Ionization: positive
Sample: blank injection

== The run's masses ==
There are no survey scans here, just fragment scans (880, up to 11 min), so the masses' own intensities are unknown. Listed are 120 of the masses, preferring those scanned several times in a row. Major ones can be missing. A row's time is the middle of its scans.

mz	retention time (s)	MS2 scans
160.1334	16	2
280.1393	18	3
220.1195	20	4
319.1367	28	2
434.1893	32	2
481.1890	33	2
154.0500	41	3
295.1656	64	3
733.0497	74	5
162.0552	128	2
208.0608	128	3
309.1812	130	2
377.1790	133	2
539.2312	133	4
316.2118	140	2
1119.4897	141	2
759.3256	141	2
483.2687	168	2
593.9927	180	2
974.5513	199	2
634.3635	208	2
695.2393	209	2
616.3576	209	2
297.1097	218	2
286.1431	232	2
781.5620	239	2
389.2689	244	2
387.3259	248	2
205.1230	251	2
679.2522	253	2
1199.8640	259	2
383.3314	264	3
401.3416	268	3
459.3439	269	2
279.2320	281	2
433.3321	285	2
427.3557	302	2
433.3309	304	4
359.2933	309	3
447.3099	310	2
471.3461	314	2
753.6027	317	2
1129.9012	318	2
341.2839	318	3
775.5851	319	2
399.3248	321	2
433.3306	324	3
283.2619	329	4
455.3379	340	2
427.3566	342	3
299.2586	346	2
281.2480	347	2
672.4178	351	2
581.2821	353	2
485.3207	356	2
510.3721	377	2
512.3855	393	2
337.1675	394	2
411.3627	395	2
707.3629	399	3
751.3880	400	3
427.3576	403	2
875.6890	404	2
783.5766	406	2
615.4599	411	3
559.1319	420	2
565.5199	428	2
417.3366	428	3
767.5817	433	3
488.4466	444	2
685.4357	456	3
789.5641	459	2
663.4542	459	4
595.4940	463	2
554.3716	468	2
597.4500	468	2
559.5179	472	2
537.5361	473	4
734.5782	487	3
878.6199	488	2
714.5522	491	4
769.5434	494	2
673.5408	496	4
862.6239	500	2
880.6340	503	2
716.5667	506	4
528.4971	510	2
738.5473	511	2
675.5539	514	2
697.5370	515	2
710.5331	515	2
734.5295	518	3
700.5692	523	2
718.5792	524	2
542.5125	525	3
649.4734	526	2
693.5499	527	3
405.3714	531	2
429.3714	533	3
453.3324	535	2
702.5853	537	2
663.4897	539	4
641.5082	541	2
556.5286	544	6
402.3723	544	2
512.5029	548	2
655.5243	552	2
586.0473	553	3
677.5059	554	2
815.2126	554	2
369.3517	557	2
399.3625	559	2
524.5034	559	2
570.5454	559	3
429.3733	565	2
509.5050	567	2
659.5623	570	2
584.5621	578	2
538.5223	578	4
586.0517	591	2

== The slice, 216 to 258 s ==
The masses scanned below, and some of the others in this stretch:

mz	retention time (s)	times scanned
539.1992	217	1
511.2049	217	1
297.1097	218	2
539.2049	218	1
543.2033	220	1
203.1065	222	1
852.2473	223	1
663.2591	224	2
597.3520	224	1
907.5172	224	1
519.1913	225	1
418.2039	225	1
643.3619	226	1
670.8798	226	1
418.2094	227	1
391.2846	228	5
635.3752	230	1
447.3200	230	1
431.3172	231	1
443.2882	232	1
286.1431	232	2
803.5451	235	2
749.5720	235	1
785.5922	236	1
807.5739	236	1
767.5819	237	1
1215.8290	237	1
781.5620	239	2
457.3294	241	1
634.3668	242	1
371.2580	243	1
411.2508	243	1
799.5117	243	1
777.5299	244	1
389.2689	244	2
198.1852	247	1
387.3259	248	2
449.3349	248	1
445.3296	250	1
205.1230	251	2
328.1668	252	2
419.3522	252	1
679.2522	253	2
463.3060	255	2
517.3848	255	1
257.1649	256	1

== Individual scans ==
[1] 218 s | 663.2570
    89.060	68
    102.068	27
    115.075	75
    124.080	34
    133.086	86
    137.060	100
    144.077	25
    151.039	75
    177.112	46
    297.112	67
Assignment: By mass alone: 89.060 C4H9O2+. Formula: undetermined. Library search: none.

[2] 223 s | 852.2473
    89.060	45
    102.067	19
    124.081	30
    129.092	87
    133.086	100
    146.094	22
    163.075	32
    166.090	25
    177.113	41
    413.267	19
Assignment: By mass alone: 89.060 C4H9O2+. Formula: undetermined. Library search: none.

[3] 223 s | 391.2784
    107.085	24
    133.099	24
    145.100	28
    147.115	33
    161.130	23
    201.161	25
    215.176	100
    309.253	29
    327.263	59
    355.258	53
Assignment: Precursor loses 2 H2O to 355.258, CH2O2 + H2O to 327.263. Formula: undetermined. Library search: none.

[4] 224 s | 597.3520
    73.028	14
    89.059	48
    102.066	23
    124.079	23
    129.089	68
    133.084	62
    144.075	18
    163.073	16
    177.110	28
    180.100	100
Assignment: By mass alone: 89.059 C4H9O2+, 73.028 C3H5O2+. Formula: undetermined. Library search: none.

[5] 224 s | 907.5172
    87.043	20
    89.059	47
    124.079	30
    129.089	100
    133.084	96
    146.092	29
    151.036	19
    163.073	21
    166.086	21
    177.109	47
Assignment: By mass alone: 89.059 C4H9O2+, 87.043 C4H7O2+. Formula: undetermined. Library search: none.

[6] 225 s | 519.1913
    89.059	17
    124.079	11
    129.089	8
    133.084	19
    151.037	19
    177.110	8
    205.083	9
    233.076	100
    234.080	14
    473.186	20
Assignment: Precursor loses CH2O2 to 473.186. By mass alone: 89.059 C4H9O2+. Formula: undetermined. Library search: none.

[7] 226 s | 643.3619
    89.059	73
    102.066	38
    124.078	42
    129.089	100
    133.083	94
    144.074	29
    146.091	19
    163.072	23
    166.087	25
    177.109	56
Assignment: By mass alone: 146.091 C5H12N3O2+, 89.059 C4H9O2+. Formula: undetermined. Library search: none.

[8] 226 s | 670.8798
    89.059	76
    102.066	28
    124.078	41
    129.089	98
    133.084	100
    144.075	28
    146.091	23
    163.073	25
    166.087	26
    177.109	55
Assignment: By mass alone: 146.091 C5H12N3O2+, 89.059 C4H9O2+. Formula: undetermined. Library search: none.

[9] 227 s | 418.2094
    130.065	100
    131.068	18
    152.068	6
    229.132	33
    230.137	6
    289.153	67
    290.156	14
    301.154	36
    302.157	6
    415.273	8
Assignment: Likely formula C25H27N3O3 ([M+H]+, ion C25H28N3O3+).
Fragment ions:
  130.065: C9H8N+
  229.132: C14H17N2O+
  289.153: C16H21N2O3+
  301.154: C17H21N2O3+

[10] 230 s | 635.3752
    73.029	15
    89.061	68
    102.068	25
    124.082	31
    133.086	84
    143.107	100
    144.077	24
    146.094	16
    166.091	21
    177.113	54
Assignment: Best ion formula, uncertain: C35H51N6O3S+. The call may need more than this one scan.
Fragment ions:
  73.029: C3H5O2+
  143.107: C8H15O2+
  144.077: C5H10N3O2+
Candidates for C35H50N6O3S [M+H]+, with the chance of each:
  CC(C)c1nc(CN(C)C(=O)NC(CCN2CCOCC2)C(=O)NC(CCC(N)Cc2ccccc2)Cc2ccccc2)cs1 (40%)
  something else (60%)

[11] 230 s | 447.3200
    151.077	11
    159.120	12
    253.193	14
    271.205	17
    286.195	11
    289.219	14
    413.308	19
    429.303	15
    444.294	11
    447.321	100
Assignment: Formula: undetermined. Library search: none.

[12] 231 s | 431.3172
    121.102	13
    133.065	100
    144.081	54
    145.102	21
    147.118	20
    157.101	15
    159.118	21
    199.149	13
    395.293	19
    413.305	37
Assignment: Best ion formula, uncertain: C27H43O4+.
Fragment ions:
  121.102: C9H13+
  133.065: C9H9O+
  145.102: C11H13+
  147.118: C11H15+
  157.101: C12H13+
  159.118: C12H15+
  199.149: C15H19+
  395.293: C27H39O2+
  413.305: C27H41O3+

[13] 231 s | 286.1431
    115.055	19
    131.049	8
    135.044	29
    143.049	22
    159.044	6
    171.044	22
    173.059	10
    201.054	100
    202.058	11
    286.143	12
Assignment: Piperine, C17H19NO3, [M+H]+, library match (level 2). SMILES O=C(C=CC=Cc1ccc2c(c1)OCO2)N1CCCCC1.
Fragment ions:
  115.055: C9H7+
  135.044: C8H7O2+
  143.049: C10H7O+
  159.044: C10H7O2+
  171.044: C11H7O2+
  173.059: C11H9O2+ (piece *C=CC=Cc1ccc2c(c1)OCO2)
  201.054: C12H9O3+ (piece *C(=O)C=CC=Cc1ccc2c(c1)OCO2)
  286.143: C17H20NO3+ (precursor)

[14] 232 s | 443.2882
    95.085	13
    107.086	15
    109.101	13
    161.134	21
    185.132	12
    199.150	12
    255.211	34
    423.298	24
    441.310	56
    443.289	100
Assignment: Best ion formula, uncertain: C24H40N2NaO4+. This scan alone may not settle the call.
Fragment ions:
  95.085: C7H11+
  107.086: C8H11+
  109.101: C8H13+
  161.134: C12H17+
  185.132: C14H17+
  255.211: C19H27+
  443.289: C24H40N2NaO4+ (precursor)

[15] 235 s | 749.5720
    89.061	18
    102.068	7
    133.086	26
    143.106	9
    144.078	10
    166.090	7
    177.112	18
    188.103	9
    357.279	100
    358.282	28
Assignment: Best ion formula, uncertain: C48H77O6+.
Fragment ions:
  143.106: C8H15O2+
  357.279: C24H37O2+

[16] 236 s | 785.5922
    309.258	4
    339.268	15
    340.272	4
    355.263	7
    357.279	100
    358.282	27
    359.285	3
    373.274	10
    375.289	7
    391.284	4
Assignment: Composition C48H81O8+; not identified further.
Fragment ions:
  339.268: C24H35O+
  355.263: C24H35O2+
  357.279: C24H37O2+
  373.274: C24H37O3+
  375.289: C24H39O3+
  391.284: C24H39O4+

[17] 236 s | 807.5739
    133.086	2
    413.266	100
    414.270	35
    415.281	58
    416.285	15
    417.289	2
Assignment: Composition C48H80NaO8+; not identified further.

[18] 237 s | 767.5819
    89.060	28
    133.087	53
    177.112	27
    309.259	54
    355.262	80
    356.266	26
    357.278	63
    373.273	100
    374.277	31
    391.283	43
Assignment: Best ion formula, uncertain: C48H79O7+.
Fragment ions:
  309.259: C23H33+
  355.262: C24H35O2+
  357.278: C24H37O2+
  373.273: C24H37O3+
  391.283: C24H39O4+
Candidates for C48H78O7 [M+H]+, with the chance of each:
  CC(CCC(=O)OC1CCC2(C)C(C1)CC(O)C1C2CCC2(C)C(C(C)CCC(=O)O)CCC12)C1CCC2C3C(O)CC4CC(O)CCC4(C)C3CCC12C (15%)
  something else (85%)

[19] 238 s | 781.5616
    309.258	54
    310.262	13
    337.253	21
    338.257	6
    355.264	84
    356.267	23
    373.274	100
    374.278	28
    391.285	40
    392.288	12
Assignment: Composition C48H77O8+; not identified further. Class: Steroids and steroid derivatives.
Fragment ions:
  309.258: C23H33+
  337.253: C24H33O+
  355.264: C24H35O2+
  373.274: C24H37O3+
  391.285: C24H39O4+

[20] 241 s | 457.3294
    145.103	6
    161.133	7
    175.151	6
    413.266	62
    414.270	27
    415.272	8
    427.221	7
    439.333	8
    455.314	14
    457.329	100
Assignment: Best ion formula, uncertain: C29H45O4+. The call may need more than this one scan.

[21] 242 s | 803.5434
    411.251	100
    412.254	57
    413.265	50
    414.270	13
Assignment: Best ion formula, uncertain: C48H76NaO8+. This scan alone may not settle the call.

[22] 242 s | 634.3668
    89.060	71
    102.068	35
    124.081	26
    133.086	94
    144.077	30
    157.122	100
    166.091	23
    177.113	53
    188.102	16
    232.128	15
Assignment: By mass alone: 89.060 C4H9O2+. Formula: undetermined. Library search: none.

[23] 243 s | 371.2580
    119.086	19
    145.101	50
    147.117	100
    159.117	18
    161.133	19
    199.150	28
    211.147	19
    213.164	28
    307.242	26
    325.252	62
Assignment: Composition C24H35O3+; not identified further.
Fragment ions:
  119.086: C9H11+
  145.101: C11H13+
  147.117: C11H15+
  159.117: C12H15+
  161.133: C12H17+
  199.150: C15H19+
  211.147: C16H19+
  213.164: C16H21+
  307.242: C23H31+
  325.252: C23H33O+

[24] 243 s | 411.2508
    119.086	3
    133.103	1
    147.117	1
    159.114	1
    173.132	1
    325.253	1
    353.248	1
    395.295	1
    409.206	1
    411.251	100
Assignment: Likely formula C24H36O4 ([M+Na]+, ion C24H36NaO4+). This scan alone may not settle the call.
Fragment ions:
  119.086: C9H11+
  147.117: C11H15+
  173.132: C13H17+
  325.253: C23H33O+
  353.248: C24H33O2+
Candidates for C24H36O4 [M+Na]+, with the chance of each:
  3,12-Diketocholanic acid, CC(CCC(=O)O)C1CCC2C3CCC4CC(=O)CCC4(C)C3CC(=O)C12C (40%)
  7alpha-hydroxy-3-oxochol-4-en-24-oate, CC(CCC(=O)O)C1CCC2C3C(O)CC4=CC(=O)CCC4(C)C3CCC12C (20%)
  3,6-Diketocholanic acid, CC(CCC(=O)O)C1CCC2C3CC(=O)C4CC(=O)CCC4(C)C3CCC12C (7%)
  something else (33%)

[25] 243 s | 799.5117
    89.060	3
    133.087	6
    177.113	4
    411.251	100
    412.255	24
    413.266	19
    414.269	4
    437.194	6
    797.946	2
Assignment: Appears at about the same time as scan 24, and together they fit one molecule, C24H36O4, as [M+Na]+ there and [2M+Na]+ here. The ion is then C48H72NaO8+.

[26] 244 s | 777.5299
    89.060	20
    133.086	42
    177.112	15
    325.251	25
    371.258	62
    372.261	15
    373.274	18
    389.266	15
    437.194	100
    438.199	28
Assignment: Composition C48H73O8+; not identified further. This scan alone may not settle the call.
Fragment ions:
  325.251: C23H33O+
  371.258: C24H35O3+
  373.274: C24H37O3+
  389.266: C24H37O4+
  437.194: C26H29O6+

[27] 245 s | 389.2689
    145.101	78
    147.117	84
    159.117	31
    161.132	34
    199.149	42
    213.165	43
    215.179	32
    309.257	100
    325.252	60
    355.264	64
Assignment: Appears at about the same time as scan 24, and the two masses fit one molecule, C24H36O4, as [M+Na]+ there and [M+H]+ here. That would make the ion C24H37O4+.
Fragment ions:
  145.101: C11H13+
  147.117: C11H15+
  159.117: C12H15+
  161.132: C12H17+
  199.149: C15H19+
  213.165: C16H21+
  215.179: C16H23+
  309.257: C23H33+
  325.252: C23H33O+

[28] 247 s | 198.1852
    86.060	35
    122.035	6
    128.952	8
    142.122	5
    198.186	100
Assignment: Likely formula C12H23NO ([M+H]+, ion C12H24NO+).
Fragment ions:
  86.060: C4H8NO+
  142.122: C8H16NO+
  198.186: C12H24NO+ (precursor)
Candidates for C12H23NO [M+H]+, with the chance of each:
  Azacyclotridecan-2-one, O=C1CCCCCCCCCCCN1 (27%)
  something else (73%)

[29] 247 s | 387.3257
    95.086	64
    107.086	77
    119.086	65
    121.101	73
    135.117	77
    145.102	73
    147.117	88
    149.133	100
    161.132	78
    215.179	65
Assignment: Composition C26H43O2+; not identified further.
Fragment ions:
  95.086: C7H11+
  107.086: C8H11+
  119.086: C9H11+
  121.101: C9H13+
  135.117: C10H15+
  145.102: C11H13+
  147.117: C11H15+
  149.133: C11H17+
  161.132: C12H17+
  215.179: C16H23+

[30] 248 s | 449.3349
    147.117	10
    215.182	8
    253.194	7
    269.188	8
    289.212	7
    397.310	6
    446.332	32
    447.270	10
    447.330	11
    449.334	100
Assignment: By mass alone: 147.117 C11H15+. Formula: undetermined. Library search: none.

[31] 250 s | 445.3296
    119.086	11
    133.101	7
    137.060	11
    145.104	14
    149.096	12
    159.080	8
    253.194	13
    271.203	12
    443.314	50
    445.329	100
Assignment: Best ion formula, uncertain: C28H45O4+.

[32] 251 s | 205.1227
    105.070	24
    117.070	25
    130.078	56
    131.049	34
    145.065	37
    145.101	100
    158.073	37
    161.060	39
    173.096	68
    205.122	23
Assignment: Composition C13H17O2+; not identified further.
Fragment ions:
  105.070: C8H9+
  117.070: C9H9+
  131.049: C9H7O+
  145.065: C10H9O+
  145.101: C11H13+
  161.060: C10H9O2+
  173.096: C12H13O+
  205.122: C13H17O2+ (precursor)

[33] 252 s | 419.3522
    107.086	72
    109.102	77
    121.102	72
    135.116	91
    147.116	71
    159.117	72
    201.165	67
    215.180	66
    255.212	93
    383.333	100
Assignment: Level 3: related to the [M+H-H2O]+ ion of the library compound, CC(CCC(O)C(C)C(=O)O)C1CCC2C3C(O)CC4CC(O)CCC4(C)C3CCC12C, with +H2 -O (-13.9793 Da). That gives C27H47O3+. The link is tentative.
Fragment ions:
  107.086: C8H11+
  109.102: C8H13+
  121.102: C9H13+
  135.116: C10H15+
  147.116: C11H15+
  159.117: C12H15+
  201.165: C15H21+
  215.180: C16H23+
  383.333: C27H43O+

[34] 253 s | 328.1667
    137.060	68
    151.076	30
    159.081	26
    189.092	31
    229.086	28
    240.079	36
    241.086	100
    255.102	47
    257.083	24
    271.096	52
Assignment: Likely calcium adduct ion: CaC14H28N2O4+.

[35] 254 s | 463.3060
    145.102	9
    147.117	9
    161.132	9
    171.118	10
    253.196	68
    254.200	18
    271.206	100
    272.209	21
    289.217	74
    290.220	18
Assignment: Likely formula C27H42O6 ([M+H]+, ion C27H43O6+).
Fragment ions:
  145.102: C11H13+
  147.117: C11H15+
  161.132: C12H17+
  171.118: C13H15+
  253.196: C19H25+
  271.206: C19H27O+
  289.217: C19H29O2+

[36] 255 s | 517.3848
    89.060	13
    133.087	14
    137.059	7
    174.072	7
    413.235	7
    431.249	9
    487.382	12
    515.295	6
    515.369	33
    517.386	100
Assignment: By mass alone: 89.060 C4H9O2+. Formula: undetermined. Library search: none.

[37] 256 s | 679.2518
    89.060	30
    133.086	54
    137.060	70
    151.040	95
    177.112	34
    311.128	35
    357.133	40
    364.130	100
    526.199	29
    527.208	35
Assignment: By mass alone: 89.060 C4H9O2+. Candidate ion formulas, none certain: C40H39O10+ 0.26. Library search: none.

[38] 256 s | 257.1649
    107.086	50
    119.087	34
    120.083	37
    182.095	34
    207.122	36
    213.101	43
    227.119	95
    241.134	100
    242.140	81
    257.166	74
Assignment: Composition C16H21N2O+; not identified further.
Fragment ions:
  107.086: C8H11+
  119.087: C9H11+
  182.095: C13H12N+
  213.101: C13H13N2O+
  227.119: C14H15N2O+
  241.134: C15H17N2O+
  257.166: C16H21N2O+ (precursor)

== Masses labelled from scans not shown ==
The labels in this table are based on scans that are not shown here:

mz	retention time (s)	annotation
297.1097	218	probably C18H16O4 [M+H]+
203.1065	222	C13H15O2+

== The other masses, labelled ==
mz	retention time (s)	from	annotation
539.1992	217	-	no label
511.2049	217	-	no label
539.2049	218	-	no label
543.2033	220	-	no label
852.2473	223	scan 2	no label
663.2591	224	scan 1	no label
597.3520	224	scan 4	no label
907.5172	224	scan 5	no label
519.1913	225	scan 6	no label
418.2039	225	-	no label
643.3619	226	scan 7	no label
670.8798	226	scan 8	no label
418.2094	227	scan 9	probably C25H27N3O3 [M+H]+
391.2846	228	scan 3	no label
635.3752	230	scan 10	tentatively C35H51N6O3S+
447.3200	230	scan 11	no label
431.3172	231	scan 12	tentatively C27H43O4+
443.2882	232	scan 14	tentatively C24H40N2NaO4+
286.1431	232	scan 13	putatively Piperine, C17H19NO3 [M+H]+
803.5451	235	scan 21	tentatively C48H76NaO8+
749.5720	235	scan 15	tentatively C48H77O6+
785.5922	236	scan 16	C48H81O8+
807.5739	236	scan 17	C48H80NaO8+
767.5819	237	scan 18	tentatively C48H79O7+
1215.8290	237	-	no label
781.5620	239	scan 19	C48H77O8+
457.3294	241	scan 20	tentatively C29H45O4+
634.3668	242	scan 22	no label
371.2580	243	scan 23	C24H35O3+
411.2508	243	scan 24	probably C24H36O4 [M+Na]+
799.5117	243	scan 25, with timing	probably [2M+Na]+ of the molecule that gives 411.2508 (C24H36O4)
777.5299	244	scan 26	probably C48H73O8+
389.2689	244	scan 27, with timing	probably [M+H]+ of the molecule that gives 411.2508 (C24H36O4)
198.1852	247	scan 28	probably C12H23NO [M+H]+
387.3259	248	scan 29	C26H43O2+
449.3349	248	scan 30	no label
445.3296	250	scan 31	tentatively C28H45O4+
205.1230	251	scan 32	C13H17O2+
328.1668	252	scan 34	probably a calcium adduct ion
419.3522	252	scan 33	C27H47O3+
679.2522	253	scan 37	no label
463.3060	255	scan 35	probably C27H42O6 [M+H]+
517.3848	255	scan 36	no label
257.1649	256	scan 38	C16H21N2O+

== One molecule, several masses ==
- At 243 s, 3 masses probably come from one molecule, C24H36O4: 411.2508 [M+Na]+, 389.2689 [M+H]+ and 799.5117 [2M+Na]+.